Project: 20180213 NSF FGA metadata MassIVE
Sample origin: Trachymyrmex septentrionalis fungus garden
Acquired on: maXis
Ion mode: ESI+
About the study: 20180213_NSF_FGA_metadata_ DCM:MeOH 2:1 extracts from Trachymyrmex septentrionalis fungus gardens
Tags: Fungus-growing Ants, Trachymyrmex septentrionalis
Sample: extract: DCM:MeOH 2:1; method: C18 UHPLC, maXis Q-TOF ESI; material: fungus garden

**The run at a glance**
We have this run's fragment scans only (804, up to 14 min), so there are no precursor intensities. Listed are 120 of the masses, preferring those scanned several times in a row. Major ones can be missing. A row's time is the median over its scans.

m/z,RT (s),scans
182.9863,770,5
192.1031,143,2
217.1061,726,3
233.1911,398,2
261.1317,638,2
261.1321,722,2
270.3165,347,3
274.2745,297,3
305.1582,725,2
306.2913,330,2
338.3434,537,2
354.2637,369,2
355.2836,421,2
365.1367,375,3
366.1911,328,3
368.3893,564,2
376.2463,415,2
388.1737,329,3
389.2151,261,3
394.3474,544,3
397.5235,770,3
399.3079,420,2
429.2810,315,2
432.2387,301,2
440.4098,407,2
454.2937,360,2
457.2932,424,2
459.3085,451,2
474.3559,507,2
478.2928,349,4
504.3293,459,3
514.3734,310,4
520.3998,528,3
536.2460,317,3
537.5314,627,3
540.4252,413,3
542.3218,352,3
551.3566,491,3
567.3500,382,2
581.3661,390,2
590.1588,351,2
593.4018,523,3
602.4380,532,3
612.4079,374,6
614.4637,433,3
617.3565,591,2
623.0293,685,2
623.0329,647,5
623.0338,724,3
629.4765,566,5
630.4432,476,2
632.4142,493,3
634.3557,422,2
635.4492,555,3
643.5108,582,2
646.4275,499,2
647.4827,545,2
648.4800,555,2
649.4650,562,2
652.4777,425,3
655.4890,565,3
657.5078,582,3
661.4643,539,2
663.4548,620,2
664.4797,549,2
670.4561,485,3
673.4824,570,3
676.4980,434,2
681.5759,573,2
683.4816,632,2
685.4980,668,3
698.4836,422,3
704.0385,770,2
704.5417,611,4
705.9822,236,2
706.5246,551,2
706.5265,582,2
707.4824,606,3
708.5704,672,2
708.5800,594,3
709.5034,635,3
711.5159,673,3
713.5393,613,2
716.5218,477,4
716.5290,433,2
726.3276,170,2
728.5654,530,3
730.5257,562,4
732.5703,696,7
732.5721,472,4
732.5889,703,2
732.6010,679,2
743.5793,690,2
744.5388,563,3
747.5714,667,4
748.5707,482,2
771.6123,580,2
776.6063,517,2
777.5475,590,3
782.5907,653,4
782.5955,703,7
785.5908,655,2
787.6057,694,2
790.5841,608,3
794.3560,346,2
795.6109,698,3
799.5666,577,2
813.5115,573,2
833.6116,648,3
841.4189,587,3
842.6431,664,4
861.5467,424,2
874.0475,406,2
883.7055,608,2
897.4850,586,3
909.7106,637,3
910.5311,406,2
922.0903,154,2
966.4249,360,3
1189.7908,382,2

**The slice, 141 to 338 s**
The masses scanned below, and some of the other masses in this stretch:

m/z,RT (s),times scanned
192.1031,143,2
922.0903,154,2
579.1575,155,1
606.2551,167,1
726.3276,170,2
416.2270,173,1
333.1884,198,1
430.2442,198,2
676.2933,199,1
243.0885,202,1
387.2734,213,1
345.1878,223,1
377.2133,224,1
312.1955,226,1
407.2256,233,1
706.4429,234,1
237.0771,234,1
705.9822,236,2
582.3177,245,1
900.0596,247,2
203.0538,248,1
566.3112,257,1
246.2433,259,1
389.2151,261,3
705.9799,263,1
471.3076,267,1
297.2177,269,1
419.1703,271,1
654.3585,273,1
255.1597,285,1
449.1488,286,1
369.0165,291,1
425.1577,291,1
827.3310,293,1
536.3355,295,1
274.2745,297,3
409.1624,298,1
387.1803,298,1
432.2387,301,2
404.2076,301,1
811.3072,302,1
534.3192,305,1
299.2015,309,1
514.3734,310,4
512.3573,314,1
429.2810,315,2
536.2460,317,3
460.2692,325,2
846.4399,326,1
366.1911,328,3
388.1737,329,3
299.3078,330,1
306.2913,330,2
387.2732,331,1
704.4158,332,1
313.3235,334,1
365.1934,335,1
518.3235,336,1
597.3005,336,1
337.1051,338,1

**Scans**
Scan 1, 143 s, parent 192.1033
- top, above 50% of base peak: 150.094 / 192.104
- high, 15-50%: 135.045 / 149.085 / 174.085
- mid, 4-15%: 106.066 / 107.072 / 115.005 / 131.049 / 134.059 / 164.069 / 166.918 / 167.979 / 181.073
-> Losses from the precursor: C2H2O to 150.094. Fragments with one fitting formula: 106.066 C7H8N+.

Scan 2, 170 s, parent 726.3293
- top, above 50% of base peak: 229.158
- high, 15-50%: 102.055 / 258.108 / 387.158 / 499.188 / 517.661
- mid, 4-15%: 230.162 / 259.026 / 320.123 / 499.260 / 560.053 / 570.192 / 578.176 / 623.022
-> Fragments with one fitting formula: 102.055 C4H8NO2+.

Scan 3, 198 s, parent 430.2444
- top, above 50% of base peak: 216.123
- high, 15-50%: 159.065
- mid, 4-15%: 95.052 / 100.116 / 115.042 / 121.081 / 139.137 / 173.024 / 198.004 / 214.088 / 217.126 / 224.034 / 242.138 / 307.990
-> [M+H]+ of C21H35NO8, probably COC(=O)CCC(=O)OCCN1C(C)(C)CC(OC(=O)CCC(=O)OC)CC1(C)C.
Structure candidates for C21H35NO8 [M+H]+, most likely first:
- COC(=O)CCC(=O)OCCN1C(C)(C)CC(OC(=O)CCC(=O)OC)CC1(C)C (0.74)
- something else (0.26)

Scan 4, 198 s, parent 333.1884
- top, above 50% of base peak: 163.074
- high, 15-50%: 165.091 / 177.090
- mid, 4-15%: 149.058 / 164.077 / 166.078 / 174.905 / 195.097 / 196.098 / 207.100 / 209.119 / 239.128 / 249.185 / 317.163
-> C12H25N6O5+; most likely C12H24N6O5 as [M+H]+. No structure assigned.
Structure candidates for C12H24N6O5 [M+H]+, most likely first:
- COCN(COC)c1nc(NCO)nc(N(COC)COC)n1 (0.47)
- COCNc1nc(N(CO)COC)nc(N(COC)COC)n1 (0.30)
- something else (0.23)

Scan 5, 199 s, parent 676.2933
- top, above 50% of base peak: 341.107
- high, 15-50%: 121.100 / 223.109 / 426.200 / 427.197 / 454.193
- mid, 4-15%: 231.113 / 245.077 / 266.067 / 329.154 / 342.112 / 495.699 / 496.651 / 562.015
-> No annotation.

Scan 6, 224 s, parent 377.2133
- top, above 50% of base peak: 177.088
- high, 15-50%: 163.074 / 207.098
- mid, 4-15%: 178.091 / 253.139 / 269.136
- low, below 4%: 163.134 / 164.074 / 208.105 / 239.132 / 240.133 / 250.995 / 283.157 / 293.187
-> C14H28N6O6, [M+H]+, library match (level 2). SMILES COCN(CO)c1nc(N(COC)COC)nc(N(COC)COC)n1

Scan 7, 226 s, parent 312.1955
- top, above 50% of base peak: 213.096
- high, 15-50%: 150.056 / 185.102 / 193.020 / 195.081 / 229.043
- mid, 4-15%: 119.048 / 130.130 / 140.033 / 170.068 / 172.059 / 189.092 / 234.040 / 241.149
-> C20H26NO2+; most likely C20H25NO2 as [M+H]+. No structure assigned. Some main peaks are unassigned, so the spectrum may be mixed.

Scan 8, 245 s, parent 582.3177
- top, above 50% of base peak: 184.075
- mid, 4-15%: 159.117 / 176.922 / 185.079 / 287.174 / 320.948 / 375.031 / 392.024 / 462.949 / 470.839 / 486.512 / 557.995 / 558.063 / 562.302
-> Tentatively the lipid PC 22:5;O (C30H50NO9P, [M+H-H2O]+).

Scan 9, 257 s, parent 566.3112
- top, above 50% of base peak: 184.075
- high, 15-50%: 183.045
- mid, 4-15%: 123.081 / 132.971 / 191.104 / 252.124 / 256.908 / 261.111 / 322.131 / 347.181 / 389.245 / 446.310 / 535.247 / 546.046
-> Fragments with one fitting formula: 123.081 C8H11O+. Ranked ion formulas (unconfirmed): C28H49NNaO7S+, score 0.15.

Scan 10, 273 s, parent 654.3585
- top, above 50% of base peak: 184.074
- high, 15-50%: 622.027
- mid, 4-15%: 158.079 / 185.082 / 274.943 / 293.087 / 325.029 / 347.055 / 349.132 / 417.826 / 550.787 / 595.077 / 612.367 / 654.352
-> Ranked ion formulas (unconfirmed): C30H57NO12P+, score 0.09.

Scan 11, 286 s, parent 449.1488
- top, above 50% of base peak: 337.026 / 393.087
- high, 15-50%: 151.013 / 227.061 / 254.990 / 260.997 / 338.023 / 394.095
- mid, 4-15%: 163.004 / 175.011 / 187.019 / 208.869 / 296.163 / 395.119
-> Losses from the precursor: 3 H2O to 395.119, C4H8 to 393.087.

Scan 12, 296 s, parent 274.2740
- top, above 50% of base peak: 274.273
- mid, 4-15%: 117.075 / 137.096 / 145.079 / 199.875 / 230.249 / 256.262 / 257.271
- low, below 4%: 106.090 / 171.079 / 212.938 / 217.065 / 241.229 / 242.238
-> C16H36NO2+; most likely C16H35NO2 as [M+H]+. No structure assigned.

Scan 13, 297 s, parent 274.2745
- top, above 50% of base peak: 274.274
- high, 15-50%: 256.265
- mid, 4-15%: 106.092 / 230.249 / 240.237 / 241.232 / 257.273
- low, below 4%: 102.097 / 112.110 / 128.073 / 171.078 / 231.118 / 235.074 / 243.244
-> Losses from the precursor: H2O to 256.265. C16H36NO2+; most likely C16H35NO2 as [M+H]+. No structure assigned.

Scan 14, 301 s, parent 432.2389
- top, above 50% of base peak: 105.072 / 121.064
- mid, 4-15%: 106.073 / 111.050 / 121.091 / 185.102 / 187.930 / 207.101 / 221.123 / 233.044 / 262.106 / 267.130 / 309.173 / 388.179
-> Composition C24H34NO6+; not identified further. A better scan would help confirm this. Some main peaks are unassigned, so the spectrum may be mixed.

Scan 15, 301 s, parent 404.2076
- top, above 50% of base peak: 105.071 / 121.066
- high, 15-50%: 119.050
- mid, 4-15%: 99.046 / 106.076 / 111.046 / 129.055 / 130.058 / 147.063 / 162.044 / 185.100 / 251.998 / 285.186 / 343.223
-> Tentative composition C22H30NO6+. A better scan would help confirm this.

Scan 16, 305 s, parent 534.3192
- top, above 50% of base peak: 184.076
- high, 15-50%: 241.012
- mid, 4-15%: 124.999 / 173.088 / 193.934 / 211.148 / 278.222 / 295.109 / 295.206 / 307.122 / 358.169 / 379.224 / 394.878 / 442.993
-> Tentative composition C26H49NO8P+.

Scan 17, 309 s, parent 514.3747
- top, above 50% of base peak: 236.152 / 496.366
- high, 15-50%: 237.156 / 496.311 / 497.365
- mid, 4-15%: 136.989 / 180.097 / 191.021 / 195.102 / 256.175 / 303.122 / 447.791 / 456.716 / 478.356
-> Losses from the precursor: H2O to 496.366, 2 H2O to 478.356. Tentative composition C28H52NO7+.

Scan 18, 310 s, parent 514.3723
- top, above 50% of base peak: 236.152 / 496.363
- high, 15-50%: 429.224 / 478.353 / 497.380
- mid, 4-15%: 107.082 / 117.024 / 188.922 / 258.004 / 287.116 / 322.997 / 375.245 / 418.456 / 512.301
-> Losses from the precursor: H2O to 496.363, 2 H2O to 478.353. Tentative composition C28H52NO7+. Some main peaks are unassigned, so the spectrum may be mixed.

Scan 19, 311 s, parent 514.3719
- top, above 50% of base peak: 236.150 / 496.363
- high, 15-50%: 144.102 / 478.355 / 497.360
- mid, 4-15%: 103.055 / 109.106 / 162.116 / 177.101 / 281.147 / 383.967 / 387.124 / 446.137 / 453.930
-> Losses from the precursor: H2O to 496.363. Tentative composition C28H52NO7+.

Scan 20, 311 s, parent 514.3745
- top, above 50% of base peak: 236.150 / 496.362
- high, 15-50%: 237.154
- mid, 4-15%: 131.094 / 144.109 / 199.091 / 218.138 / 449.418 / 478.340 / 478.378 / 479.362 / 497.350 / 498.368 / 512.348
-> Losses from the precursor: NH3 to 497.350, H2O to 496.362. Tentative composition C28H52NO7+. A better scan would help confirm this.

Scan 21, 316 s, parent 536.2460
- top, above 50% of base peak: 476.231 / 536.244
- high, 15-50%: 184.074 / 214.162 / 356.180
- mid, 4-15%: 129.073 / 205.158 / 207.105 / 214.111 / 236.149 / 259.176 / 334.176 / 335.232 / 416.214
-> Losses from the precursor: C6H12O6 to 356.180.

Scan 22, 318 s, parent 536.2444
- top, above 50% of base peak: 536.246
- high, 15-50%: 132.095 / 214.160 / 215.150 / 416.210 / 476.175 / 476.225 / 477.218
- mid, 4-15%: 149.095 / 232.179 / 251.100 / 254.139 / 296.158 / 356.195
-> Losses from the precursor: C2H4O2 to 476.225.

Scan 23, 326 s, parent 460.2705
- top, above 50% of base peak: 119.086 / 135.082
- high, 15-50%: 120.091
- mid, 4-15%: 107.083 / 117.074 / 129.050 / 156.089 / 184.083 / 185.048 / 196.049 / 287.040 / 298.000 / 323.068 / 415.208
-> Composition C26H38NO6+; not identified further. A better scan would help confirm this.

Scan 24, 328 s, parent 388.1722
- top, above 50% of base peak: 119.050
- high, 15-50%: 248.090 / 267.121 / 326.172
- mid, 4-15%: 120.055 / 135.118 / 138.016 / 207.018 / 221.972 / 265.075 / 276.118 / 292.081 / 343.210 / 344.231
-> Tentative composition C21H26NO6+. A better scan would help confirm this.

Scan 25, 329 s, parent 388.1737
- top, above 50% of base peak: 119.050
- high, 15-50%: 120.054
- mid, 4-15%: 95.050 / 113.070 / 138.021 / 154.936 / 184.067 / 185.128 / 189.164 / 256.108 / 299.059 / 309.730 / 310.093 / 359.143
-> Tentative composition C21H26NO6+. A better scan would help confirm this.

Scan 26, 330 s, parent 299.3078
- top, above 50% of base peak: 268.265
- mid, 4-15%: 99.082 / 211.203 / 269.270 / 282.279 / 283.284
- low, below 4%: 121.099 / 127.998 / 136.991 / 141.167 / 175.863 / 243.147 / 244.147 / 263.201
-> C18H39N2O+; most likely C18H38N2O as [M+H]+. No structure assigned.
Structure candidates for C18H38N2O [M+H]+, most likely first:
- N-[3-(methylamino)propyl]tetradecanamide, CCCCCCCCCCCCCC(=O)NCCCNC (0.50)
- something else (0.50)

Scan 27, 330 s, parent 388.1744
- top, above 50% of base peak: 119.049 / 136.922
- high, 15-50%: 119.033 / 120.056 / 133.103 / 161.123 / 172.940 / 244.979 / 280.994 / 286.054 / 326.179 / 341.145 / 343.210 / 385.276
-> Tentative composition C21H26NO6+.

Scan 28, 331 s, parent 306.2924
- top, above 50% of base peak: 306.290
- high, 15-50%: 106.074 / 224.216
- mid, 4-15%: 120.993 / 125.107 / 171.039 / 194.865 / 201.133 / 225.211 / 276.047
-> Tentative composition C19H36N3+. A better scan would help confirm this.

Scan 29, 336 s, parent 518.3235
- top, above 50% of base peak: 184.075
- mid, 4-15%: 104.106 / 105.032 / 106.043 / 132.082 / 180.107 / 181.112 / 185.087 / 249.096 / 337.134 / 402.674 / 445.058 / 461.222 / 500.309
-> [M+H]+ of LPC 18:3, C26H48NO7P (rule-based lipid annotation). Double-bond position and branching are not determined.

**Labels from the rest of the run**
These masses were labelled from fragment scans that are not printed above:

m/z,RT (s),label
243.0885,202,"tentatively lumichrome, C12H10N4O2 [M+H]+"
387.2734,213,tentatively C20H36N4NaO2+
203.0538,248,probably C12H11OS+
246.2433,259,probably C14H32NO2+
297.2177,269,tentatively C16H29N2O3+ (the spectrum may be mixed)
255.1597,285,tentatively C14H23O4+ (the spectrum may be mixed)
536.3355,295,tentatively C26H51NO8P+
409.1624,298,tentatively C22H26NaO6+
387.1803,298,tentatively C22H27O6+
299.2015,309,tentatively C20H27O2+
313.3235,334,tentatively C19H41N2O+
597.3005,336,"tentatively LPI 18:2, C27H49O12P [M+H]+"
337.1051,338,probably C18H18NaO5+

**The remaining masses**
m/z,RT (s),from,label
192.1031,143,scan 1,no label
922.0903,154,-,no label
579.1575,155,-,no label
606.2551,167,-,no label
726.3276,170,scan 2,no label
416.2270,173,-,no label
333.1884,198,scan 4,probably C12H24N6O5 [M+H]+
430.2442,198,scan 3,"likely COC(=O)CCC(=O)OCCN1C(C)(C)CC(OC(=O)CCC(=O)OC)CC1(C)C, C21H35NO8 [M+H]+, usually a lab contaminant"
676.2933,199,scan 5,no label
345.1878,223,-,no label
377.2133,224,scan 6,"putatively COCN(CO)c1nc(N(COC)COC)nc(N(COC)COC)n1, C14H28N6O6 [M+H]+, usually a lab contaminant"
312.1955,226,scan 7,probably C20H25NO2 [M+H]+ (the spectrum may be mixed)
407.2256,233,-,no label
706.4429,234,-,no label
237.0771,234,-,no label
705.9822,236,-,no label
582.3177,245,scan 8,"tentatively PC 22:5;O, C30H50NO9P [M+H-H2O]+"
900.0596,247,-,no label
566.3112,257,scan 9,no label
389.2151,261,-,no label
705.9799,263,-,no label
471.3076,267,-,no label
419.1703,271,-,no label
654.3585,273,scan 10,no label
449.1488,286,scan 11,no label
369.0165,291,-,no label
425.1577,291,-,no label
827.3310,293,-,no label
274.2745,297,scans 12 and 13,probably C16H35NO2 [M+H]+
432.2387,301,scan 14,probably C24H34NO6+ (the spectrum may be mixed)
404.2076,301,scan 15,tentatively C22H30NO6+
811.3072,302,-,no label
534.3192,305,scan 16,tentatively C26H49NO8P+
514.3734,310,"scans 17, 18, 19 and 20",tentatively C28H52NO7+
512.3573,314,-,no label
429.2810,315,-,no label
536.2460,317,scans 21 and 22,no label
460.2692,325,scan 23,probably C26H38NO6+
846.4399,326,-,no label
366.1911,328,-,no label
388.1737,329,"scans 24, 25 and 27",tentatively C21H26NO6+
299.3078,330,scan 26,probably C18H38N2O [M+H]+
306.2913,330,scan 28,tentatively C19H36N3+
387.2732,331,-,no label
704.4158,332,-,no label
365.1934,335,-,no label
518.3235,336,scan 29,"LPC 18:3, C26H48NO7P [M+H]+"